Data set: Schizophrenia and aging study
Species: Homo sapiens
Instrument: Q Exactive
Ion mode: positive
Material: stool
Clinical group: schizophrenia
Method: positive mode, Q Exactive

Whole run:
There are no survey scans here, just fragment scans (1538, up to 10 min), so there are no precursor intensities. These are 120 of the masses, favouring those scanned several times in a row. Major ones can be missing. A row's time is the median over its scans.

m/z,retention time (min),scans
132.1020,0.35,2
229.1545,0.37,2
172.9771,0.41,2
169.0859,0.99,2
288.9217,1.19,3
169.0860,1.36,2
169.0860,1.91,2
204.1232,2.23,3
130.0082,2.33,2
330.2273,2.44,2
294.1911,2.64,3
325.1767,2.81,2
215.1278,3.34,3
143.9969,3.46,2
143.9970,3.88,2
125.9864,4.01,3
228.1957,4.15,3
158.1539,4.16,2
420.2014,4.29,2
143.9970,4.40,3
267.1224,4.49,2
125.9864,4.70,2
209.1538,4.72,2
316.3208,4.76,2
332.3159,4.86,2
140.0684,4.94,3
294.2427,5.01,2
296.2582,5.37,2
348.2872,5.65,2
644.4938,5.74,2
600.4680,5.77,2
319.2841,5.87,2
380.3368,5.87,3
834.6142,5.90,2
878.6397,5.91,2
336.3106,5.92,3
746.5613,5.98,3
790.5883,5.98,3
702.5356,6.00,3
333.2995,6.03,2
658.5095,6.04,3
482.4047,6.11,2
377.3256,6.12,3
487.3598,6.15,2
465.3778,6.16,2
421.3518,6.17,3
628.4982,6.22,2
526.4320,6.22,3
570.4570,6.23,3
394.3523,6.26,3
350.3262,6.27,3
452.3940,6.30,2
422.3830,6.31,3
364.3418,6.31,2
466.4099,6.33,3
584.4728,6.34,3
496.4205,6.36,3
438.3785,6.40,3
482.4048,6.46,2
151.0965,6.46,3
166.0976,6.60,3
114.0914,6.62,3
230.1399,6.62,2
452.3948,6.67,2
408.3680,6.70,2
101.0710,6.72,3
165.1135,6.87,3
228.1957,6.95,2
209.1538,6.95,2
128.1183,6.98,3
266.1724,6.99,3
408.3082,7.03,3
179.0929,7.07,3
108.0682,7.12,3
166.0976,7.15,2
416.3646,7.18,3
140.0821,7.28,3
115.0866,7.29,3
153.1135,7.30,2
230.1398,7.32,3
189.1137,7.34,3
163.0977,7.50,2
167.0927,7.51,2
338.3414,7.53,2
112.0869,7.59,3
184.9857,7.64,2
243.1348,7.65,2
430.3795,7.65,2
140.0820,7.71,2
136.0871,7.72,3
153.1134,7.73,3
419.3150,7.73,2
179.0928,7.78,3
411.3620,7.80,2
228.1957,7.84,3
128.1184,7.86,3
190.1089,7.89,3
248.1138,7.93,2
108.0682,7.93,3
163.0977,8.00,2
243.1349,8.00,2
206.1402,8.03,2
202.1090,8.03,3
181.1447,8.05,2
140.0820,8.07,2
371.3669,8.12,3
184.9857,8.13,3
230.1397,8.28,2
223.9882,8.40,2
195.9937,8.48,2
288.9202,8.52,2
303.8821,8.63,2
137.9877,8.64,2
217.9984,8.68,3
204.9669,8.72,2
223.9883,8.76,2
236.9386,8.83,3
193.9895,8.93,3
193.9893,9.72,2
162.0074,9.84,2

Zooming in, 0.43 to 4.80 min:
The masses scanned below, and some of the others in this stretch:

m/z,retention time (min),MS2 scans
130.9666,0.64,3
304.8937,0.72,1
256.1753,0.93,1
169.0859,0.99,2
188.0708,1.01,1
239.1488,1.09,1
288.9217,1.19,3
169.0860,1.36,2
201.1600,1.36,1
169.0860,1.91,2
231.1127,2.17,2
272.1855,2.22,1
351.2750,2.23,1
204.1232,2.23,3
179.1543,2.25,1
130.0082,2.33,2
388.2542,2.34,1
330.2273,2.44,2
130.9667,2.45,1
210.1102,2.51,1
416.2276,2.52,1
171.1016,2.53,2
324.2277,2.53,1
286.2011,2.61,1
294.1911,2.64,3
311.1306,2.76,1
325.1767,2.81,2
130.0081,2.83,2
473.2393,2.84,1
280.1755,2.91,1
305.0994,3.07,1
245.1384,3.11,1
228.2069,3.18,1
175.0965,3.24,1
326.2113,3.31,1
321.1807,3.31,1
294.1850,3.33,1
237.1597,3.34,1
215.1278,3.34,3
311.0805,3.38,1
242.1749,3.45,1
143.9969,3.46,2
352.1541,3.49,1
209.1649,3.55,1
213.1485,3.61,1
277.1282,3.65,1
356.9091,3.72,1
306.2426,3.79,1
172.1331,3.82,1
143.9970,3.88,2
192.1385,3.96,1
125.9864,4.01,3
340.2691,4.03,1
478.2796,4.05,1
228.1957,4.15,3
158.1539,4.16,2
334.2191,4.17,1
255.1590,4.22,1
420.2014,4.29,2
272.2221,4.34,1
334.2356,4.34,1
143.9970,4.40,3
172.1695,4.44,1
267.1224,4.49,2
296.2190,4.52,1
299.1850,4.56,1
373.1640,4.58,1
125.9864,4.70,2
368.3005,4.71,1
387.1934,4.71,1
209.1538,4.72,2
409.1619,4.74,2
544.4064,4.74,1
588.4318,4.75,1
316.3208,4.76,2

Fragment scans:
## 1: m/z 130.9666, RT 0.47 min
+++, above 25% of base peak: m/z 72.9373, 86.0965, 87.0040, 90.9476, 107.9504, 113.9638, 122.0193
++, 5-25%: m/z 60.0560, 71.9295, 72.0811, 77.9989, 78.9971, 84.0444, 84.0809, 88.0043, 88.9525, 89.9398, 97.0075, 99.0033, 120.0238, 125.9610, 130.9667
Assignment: Reads as iron adduct ion (FeC2H5NO2+).

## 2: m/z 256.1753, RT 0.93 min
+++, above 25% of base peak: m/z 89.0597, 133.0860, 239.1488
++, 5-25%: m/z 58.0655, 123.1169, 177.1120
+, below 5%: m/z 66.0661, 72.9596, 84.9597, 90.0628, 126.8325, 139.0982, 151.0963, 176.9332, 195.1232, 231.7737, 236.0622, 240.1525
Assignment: Composition C10H26NO6+; not identified further. Likely class: Organooxygen compounds.
Assigned peaks:
- m/z 239.1488 C10H23O6+ (NH3 lost)
- m/z 195.1232 C8H19O5+ (C2H7NO lost)
- m/z 177.1120 C8H17O4+
- m/z 151.0963 C6H15O4+
- m/z 133.0860 C6H13O3+
- m/z 123.1169 C9H15+
- m/z 89.0597 C4H9O2+

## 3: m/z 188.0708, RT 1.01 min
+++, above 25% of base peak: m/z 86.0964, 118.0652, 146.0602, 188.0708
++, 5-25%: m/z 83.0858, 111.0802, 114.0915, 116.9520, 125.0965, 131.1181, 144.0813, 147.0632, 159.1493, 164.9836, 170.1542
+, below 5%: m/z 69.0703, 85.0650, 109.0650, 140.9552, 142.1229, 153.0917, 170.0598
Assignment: Composition C11H10NO2+; not identified further.
Assigned peaks:
- m/z 188.0708 C11H10NO2+ precursor
- m/z 146.0602 C9H8NO+ (C2H2O lost)
- m/z 144.0813 C10H10N+ (CO2 lost)
- m/z 118.0652 C8H8N+ (C3H2O2 lost)

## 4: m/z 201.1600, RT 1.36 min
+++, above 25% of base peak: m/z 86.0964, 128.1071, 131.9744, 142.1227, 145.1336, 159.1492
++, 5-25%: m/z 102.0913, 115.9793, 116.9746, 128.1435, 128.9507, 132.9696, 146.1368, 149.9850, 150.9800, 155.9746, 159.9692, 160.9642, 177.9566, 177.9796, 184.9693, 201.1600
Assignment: C10H21N2O2+; most likely C10H20N2O2 as [M+H]+. No structure assigned. Likely class: Carboxylic acids and derivatives.
Candidates for C10H20N2O2 [M+H]+, with the chance of each:
- 0.15 CCC(=O)NCCCCCNC(C)=O (in silico)
- 0.85 not listed
Assigned peaks:
- m/z 201.1600 C10H21N2O2+ precursor
- m/z 159.1492 C8H19N2O+ (C2H2O lost)
- m/z 145.1336 C7H17N2O+ (C3H4O lost)
- m/z 142.1227 C8H16NO+ (C2H5NO lost)
- m/z 128.1435 C8H18N+ (C2H3NO2 lost)
- m/z 128.1071 C7H14NO+ (C3H7NO lost)
- m/z 102.0913 C5H12NO+ (C5H9NO lost)
- m/z 86.0964 C5H12N+

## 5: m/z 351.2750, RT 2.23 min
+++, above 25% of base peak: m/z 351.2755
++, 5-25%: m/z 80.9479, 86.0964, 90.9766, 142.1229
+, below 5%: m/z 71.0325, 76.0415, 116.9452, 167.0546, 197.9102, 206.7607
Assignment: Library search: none. Formula: undetermined. By mass alone: 142.1229 C8H16NO+, 86.0964 C5H12N+.

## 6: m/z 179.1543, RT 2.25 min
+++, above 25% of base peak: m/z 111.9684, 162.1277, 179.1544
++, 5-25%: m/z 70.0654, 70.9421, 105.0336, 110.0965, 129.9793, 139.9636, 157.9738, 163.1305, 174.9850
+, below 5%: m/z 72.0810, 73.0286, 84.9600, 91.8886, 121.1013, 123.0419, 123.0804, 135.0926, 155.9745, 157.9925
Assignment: Composition C11H19N2+; not identified further.
Assigned peaks:
- m/z 179.1544 C11H19N2+ precursor
- m/z 162.1277 C11H16N+ (NH3 lost)
- m/z 110.0965 C7H12N+ (C4H7N lost)
- m/z 70.0654 C4H8N+

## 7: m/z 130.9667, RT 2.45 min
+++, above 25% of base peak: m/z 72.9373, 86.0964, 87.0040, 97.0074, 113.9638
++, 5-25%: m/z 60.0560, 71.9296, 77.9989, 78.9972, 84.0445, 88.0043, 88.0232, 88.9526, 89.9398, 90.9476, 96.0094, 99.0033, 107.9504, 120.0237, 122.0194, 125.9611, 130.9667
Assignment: Reads as iron adduct ion (FeC2H5NO2+).

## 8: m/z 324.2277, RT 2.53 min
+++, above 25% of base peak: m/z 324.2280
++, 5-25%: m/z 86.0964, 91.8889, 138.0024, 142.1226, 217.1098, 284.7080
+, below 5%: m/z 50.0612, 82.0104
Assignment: Best ion formula, uncertain: C17H30N3O3+. Another ion of the same compound would help confirm this.

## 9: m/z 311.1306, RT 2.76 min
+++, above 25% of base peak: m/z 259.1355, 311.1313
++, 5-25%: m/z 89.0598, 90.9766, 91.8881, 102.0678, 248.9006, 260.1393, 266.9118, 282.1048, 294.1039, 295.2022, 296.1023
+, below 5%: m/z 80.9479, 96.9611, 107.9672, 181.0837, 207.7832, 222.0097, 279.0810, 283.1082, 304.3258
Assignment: [M+H]+ of C19H19ClN2, probably Desloratadine, Clc1ccc2c(c1)CCc1cccnc1C2=C1CCNCC1. Likely class: Benzazepines. This scan alone may not settle the call.
Candidates for C19H19ClN2 [M+H]+, with the chance of each:
- 0.77 Desloratadine, Clc1ccc2c(c1)CCc1cccnc1C2=C1CCNCC1
- 0.04 Clc1ccc2c(c1)CCc1ccncc1C2=C1CCNCC1
- 0.19 not listed
Assigned peaks:
- m/z 311.1313 C19H20ClN2+ precursor
- m/z 294.1039 C19H17ClN+ (NH3 lost)
- m/z 282.1048 C18H17ClN+ (CH3N lost)
- m/z 259.1355 C19H17N+•

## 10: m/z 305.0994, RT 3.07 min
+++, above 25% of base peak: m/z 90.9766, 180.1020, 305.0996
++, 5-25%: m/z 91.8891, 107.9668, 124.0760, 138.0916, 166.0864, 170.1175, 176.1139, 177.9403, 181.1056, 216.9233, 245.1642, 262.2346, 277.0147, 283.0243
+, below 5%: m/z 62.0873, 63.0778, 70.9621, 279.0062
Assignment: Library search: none. Formula: undetermined. By mass alone: 170.1175 C9H16NO2+, 166.0864 C9H12NO2+, 138.0916 C8H12NO+, 124.0760 C7H10NO+.

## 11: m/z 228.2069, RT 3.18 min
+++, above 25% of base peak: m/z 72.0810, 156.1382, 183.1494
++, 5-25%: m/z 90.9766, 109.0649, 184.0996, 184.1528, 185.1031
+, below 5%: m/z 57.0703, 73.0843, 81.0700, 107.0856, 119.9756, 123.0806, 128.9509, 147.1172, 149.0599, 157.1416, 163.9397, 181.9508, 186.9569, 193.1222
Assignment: Composition C12H26N3O+; not identified further.
Assigned peaks:
- m/z 183.1494 C10H19N2O+ (C2H7N lost)
- m/z 156.1382 C9H18NO+ (C3H8N2 lost)
- m/z 109.0649 C7H9O+
- m/z 72.0810 C4H10N+

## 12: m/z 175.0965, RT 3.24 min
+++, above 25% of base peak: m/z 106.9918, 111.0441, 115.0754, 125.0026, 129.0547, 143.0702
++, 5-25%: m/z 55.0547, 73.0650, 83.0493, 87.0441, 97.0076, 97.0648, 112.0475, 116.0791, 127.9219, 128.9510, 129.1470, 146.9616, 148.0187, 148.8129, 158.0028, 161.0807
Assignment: [M+H]+ of C8H14O4, probably Dimethyl adipate, COC(=O)CCCCC(=O)OC.
Candidates for C8H14O4 [M+H]+, with the chance of each:
- 0.76 Dimethyl adipate, COC(=O)CCCCC(=O)OC
- 0.24 not listed
Assigned peaks:
- m/z 161.0807 C7H13O4+ (CH2 lost)
- m/z 143.0702 C7H11O3+ (CH4O lost)
- m/z 129.0547 C6H9O3+ (C2H6O lost)
- m/z 115.0754 C6H11O2+ (piece *CCCCC(=O)OC)
- m/z 111.0441 C6H7O2+
- m/z 97.0648 C6H9O+ (C2H6O3 lost)
- m/z 87.0441 C4H7O2+ (piece *CCC(=O)OC)
- m/z 83.0493 C5H7O+ (C3H8O3 lost)
- m/z 73.0650 C4H9O+
- m/z 55.0547 C4H7+

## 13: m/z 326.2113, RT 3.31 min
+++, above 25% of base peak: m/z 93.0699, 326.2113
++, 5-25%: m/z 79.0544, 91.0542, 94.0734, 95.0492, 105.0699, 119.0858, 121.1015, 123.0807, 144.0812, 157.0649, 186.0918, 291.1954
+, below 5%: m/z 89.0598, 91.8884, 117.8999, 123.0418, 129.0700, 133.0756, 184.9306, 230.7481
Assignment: Composition C21H28NO2+; not identified further.
Assigned peaks:
- m/z 326.2113 C21H28NO2+ precursor
- m/z 186.0918 C12H12NO+
- m/z 157.0649 C11H9O+
- m/z 144.0812 C10H10N+
- m/z 123.0807 C8H11O+
- m/z 121.1015 C9H13+
- m/z 119.0858 C9H11+
- m/z 105.0699 C8H9+
- m/z 95.0492 C6H7O+
- m/z 93.0699 C7H9+
- m/z 91.0542 C7H7+
- m/z 79.0544 C6H7+

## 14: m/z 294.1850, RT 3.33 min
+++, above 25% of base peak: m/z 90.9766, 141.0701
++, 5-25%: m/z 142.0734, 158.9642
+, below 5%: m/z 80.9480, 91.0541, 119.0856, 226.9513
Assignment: Best ion formula, uncertain: C20H24NO+. Likely class: Naphthalenes.
Assigned peaks:
- m/z 141.0701 C11H9+
- m/z 119.0856 C9H11+
- m/z 91.0541 C7H7+

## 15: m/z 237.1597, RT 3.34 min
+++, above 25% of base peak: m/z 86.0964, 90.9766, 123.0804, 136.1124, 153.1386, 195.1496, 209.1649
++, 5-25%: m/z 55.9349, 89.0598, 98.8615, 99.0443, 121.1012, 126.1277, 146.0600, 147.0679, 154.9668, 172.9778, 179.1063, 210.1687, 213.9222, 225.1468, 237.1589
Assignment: Composition C13H21N2O2+; not identified further.
Assigned peaks:
- m/z 237.1589 C13H21N2O2+ precursor
- m/z 209.1649 C12H21N2O+ (CO lost)
- m/z 195.1496 C11H19N2O+ (C2H2O lost)
- m/z 179.1063 C11H15O2+ (C2H6N2 lost)
- m/z 153.1386 C9H17N2+ (C4H4O2 lost)
- m/z 147.0679 C9H9NO+•
- m/z 136.1124 C9H14N+
- m/z 126.1277 C8H16N+
- m/z 123.0804 C8H11O+
- m/z 121.1012 C9H13+
- m/z 99.0443 C5H7O2+
- m/z 86.0964 C5H12N+

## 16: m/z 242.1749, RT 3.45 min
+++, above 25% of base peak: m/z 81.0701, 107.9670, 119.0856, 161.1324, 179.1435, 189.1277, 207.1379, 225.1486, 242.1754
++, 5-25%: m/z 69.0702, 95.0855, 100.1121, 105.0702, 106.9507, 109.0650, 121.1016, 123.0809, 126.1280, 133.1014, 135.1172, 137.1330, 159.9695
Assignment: Composition C13H24NO3+; not identified further.
Assigned peaks:
- m/z 242.1754 C13H24NO3+ precursor
- m/z 225.1486 C13H21O3+ (NH3 lost)
- m/z 207.1379 C13H19O2+ (H2O + NH3 lost)
- m/z 189.1277 C13H17O+ (2 H2O + NH3 lost)
- m/z 179.1435 C12H19O+ (CH5NO2 lost)
- m/z 161.1324 C12H17+
- m/z 137.1330 C10H17+
- m/z 135.1172 C10H15+
- m/z 133.1014 C10H13+
- m/z 123.0809 C8H11O+
- m/z 121.1016 C9H13+
- m/z 119.0856 C9H11+
- m/z 109.0650 C7H9O+
- m/z 105.0702 C8H9+
- m/z 95.0855 C7H11+
- m/z 81.0701 C6H9+
- m/z 69.0702 C5H9+

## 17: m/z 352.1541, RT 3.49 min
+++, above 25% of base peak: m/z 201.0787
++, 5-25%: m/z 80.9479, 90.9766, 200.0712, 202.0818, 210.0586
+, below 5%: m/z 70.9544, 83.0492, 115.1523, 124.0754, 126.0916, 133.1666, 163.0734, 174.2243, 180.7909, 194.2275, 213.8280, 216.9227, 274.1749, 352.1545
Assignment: Best ion formula, uncertain: C21H22NO4+.
Assigned peaks:
- m/z 352.1545 C21H22NO4+ precursor
- m/z 201.0787 C12H11NO2+•
- m/z 200.0712 C12H10NO2+

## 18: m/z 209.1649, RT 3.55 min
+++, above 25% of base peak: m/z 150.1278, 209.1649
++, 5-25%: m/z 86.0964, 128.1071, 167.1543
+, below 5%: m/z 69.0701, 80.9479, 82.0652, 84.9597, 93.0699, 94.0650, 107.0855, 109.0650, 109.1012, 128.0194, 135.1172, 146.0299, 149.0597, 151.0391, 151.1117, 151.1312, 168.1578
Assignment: C12H21N2O+; most likely C12H20N2O as [M+H]+. No structure assigned.
Assigned peaks:
- m/z 209.1649 C12H21N2O+ precursor
- m/z 167.1543 C10H19N2+ (C2H2O lost)
- m/z 151.1117 C10H15O+ (C2H6N2 lost)
- m/z 150.1278 C10H16N+ (C2H5NO lost)
- m/z 135.1172 C10H15+ (C2H6N2O lost)
- m/z 128.1071 C7H14NO+ (C5H7N lost)
- m/z 109.1012 C8H13+
- m/z 109.0650 C7H9O+
- m/z 107.0855 C8H11+
- m/z 94.0650 C6H8N+
- m/z 93.0699 C7H9+
- m/z 86.0964 C5H12N+
- m/z 82.0652 C5H8N+
- m/z 69.0701 C5H9+

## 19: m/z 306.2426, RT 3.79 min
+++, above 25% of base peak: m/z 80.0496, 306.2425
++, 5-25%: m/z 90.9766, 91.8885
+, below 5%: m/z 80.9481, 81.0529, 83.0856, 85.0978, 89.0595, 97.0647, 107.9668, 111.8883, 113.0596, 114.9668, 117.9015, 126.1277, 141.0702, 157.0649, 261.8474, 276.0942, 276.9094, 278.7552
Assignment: Best ion formula, uncertain: C19H32NO2+.
Assigned peaks:
- m/z 306.2425 C19H32NO2+ precursor
- m/z 157.0649 C11H9O+
- m/z 141.0702 C11H9+
- m/z 126.1277 C8H16N+
- m/z 113.0596 C6H9O2+
- m/z 97.0647 C6H9O+
- m/z 83.0856 C6H11+
- m/z 80.0496 C5H6N+

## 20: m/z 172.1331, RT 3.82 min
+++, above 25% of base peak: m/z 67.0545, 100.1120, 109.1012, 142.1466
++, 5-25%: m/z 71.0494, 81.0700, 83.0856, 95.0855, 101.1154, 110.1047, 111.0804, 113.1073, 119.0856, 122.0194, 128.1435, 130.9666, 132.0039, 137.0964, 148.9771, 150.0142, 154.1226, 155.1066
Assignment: Composition C9H18NO2+; not identified further.
Assigned peaks:
- m/z 155.1066 C9H15O2+ (NH3 lost)
- m/z 154.1226 C9H16NO+ (H2O lost)
- m/z 137.0964 C9H13O+ (H2O + NH3 lost)
- m/z 119.0856 C9H11+ (2 H2O + NH3 lost)
- m/z 111.0804 C7H11O+ (C2H7NO lost)
- m/z 109.1012 C8H13+ (CH5NO2 lost)
- m/z 95.0855 C7H11+ (C2H7NO2 lost)
- m/z 83.0856 C6H11+ (C3H7NO2 lost)
- m/z 81.0700 C6H9+ (C3H9NO2 lost)
- m/z 71.0494 C4H7O+
- m/z 67.0545 C5H7+

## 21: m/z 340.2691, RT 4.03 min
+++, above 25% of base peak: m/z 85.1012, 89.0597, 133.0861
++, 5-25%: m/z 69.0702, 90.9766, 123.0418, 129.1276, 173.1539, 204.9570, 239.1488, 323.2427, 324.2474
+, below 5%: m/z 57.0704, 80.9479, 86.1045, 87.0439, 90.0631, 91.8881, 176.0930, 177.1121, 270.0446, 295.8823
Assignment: C16H38NO6+; most likely C16H34O6 as [M+NH4]+. No structure assigned. Likely class: Organooxygen compounds.
Assigned peaks:
- m/z 323.2427 C16H35O6+ (NH3 lost)
- m/z 239.1488 C10H23O6+
- m/z 177.1121 C8H17O4+
- m/z 173.1539 C10H21O2+
- m/z 133.0861 C6H13O3+
- m/z 129.1276 C8H17O+
- m/z 89.0597 C4H9O2+
- m/z 85.1012 C6H13+
- m/z 69.0702 C5H9+
- m/z 57.0704 C4H9+

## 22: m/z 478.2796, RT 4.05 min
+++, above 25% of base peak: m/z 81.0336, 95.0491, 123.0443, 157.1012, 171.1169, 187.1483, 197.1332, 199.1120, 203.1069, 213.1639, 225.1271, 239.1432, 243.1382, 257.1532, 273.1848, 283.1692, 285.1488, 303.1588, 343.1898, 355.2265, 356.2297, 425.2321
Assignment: C26H40NO7+; most likely C26H36O7 as [M+NH4]+. No structure assigned.
Assigned peaks:
- m/z 425.2321 C26H33O5+ (2 H2O + NH3 lost)
- m/z 355.2265 C23H31O3+
- m/z 343.1898 C21H27O4+
- m/z 303.1588 C18H23O4+
- m/z 285.1488 C18H21O3+
- m/z 283.1692 C19H23O2+
- m/z 273.1848 C18H25O2+
- m/z 257.1532 C17H21O2+
- m/z 243.1382 C16H19O2+
- m/z 239.1432 C17H19O+
- m/z 225.1271 C16H17O+
- m/z 213.1639 C16H21+
- m/z 203.1069 C13H15O2+
- m/z 199.1120 C14H15O+
- m/z 197.1332 C15H17+
- m/z 187.1483 C14H19+
- m/z 171.1169 C13H15+
- m/z 157.1012 C12H13+
- m/z 123.0443 C7H7O2+
- m/z 95.0491 C6H7O+
- m/z 81.0336 C5H5O+

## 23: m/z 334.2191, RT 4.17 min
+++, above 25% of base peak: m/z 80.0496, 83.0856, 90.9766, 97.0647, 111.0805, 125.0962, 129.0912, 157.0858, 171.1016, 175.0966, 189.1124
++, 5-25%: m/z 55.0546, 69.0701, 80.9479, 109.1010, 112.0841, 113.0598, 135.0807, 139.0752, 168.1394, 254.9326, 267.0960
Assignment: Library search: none. Formula: undetermined. By mass alone: 135.0807 C9H11O+, 129.0912 C7H13O2+, 125.0962 C8H13O+, 113.0598 C6H9O2+, 111.0805 C7H11O+, 109.1010 C8H13+, 97.0647 C6H9O+, 83.0856 C6H11+, 80.0496 C5H6N+, 69.0701 C5H9+, 55.0546 C4H7+.

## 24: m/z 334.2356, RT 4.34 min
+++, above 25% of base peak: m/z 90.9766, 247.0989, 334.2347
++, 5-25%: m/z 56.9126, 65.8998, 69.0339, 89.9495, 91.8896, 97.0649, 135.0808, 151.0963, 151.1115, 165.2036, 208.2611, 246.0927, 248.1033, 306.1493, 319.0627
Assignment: Best ion formula, uncertain: C18H33NNaO3+. Another ion of the same compound would help confirm this.

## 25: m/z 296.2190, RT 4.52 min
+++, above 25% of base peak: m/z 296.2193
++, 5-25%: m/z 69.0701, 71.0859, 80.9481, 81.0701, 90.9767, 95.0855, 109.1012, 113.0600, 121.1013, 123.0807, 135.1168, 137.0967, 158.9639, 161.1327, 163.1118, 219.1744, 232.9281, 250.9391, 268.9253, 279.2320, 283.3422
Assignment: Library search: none. Formula: undetermined. By mass alone: 95.0855 C7H11+, 81.0701 C6H9+, 71.0859 C5H11+, 69.0701 C5H9+.

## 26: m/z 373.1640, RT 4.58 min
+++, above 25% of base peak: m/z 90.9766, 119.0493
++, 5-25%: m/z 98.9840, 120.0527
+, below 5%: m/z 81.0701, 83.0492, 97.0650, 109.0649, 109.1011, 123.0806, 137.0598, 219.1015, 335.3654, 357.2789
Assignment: Best ion formula, uncertain: C21H25O6+.
Assigned peaks:
- m/z 219.1015 C13H15O3+
- m/z 119.0493 C8H7O+
- m/z 83.0492 C5H7O+

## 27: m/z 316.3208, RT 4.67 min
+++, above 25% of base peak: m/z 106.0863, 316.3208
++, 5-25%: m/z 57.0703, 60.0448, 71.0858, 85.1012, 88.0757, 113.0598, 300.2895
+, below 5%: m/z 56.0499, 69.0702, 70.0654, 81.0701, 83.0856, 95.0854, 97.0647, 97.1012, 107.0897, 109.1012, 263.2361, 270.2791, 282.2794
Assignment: Best ion formula, uncertain: C19H42NO2+. This scan alone may not settle the call.
Assigned peaks:
- m/z 316.3208 C19H42NO2+ precursor
- m/z 300.2895 C18H38NO2+ (CH4 lost)
- m/z 282.2794 C18H36NO+
- m/z 270.2791 C17H36NO+ (C2H6O lost)
- m/z 109.1012 C8H13+
- m/z 106.0863 C4H12NO2+
- m/z 97.1012 C7H13+
- m/z 97.0647 C6H9O+
- m/z 95.0854 C7H11+
- m/z 88.0757 C4H10NO+
- m/z 85.1012 C6H13+
- m/z 83.0856 C6H11+
- m/z 81.0701 C6H9+
- m/z 71.0858 C5H11+
- m/z 70.0654 C4H8N+
- m/z 69.0702 C5H9+
- m/z 60.0448 C2H6NO+
- m/z 57.0703 C4H9+
- m/z 56.0499 C3H6N+

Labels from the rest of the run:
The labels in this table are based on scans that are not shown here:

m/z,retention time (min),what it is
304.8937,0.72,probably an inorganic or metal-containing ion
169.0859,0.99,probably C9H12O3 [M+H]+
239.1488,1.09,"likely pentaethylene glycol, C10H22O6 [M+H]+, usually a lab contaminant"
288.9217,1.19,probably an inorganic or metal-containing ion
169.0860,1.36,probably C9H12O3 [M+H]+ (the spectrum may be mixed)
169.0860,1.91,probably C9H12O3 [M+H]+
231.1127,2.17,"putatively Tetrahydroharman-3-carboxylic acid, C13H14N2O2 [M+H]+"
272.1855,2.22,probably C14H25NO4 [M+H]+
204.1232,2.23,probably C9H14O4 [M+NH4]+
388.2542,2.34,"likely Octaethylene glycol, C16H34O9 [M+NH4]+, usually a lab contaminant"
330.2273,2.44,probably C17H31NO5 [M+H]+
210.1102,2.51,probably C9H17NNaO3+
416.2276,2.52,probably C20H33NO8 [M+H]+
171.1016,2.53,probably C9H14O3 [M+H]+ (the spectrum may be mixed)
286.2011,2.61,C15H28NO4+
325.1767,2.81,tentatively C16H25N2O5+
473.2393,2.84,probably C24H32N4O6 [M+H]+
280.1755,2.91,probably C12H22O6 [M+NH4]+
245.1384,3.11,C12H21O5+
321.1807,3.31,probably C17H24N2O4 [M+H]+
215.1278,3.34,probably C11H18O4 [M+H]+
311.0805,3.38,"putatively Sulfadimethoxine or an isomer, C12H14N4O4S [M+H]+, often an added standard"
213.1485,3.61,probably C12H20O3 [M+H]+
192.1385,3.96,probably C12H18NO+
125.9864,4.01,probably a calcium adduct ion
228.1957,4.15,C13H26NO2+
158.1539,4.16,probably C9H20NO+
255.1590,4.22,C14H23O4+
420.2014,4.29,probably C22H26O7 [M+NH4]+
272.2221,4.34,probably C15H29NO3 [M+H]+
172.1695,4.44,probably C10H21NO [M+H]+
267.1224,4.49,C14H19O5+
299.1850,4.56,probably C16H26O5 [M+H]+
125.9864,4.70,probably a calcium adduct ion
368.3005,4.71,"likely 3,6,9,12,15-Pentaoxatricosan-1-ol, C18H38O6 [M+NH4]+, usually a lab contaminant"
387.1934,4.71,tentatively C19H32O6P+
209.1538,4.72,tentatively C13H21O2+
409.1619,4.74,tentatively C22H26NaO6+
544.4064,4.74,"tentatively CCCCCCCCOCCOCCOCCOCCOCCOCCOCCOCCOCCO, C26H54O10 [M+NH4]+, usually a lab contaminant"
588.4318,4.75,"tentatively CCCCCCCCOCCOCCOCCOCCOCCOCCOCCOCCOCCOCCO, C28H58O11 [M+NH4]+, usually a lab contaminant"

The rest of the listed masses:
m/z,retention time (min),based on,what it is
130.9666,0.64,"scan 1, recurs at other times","probably an iron adduct ion (perhaps background, or a peak's tail)"
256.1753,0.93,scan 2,C10H26NO6+
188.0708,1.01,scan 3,C11H10NO2+
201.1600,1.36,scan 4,probably C10H20N2O2 [M+H]+
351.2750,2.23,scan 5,unknown
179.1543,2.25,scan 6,C11H19N2+
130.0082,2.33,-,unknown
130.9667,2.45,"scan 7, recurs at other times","probably an iron adduct ion (perhaps background, or a peak's tail)"
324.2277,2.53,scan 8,tentatively C17H30N3O3+
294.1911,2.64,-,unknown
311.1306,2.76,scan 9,"likely Desloratadine, C19H19ClN2 [M+H]+"
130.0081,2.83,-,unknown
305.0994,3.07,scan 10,unknown
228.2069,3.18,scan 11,C12H26N3O+
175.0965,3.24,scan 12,"likely Dimethyl adipate, C8H14O4 [M+H]+, usually a lab contaminant"
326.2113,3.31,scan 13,C21H28NO2+
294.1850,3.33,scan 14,tentatively C20H24NO+
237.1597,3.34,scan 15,C13H21N2O2+
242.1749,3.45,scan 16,C13H24NO3+
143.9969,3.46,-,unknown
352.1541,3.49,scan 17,tentatively C21H22NO4+
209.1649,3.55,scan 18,probably C12H20N2O [M+H]+
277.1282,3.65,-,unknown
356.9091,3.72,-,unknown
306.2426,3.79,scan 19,tentatively C19H32NO2+
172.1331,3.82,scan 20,C9H18NO2+
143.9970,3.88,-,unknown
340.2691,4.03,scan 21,probably C16H34O6 [M+NH4]+
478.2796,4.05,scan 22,probably C26H36O7 [M+NH4]+
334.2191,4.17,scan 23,unknown
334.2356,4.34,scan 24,tentatively C18H33NNaO3+
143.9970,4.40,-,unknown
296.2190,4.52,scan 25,unknown
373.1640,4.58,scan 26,tentatively C21H25O6+
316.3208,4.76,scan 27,tentatively C19H42NO2+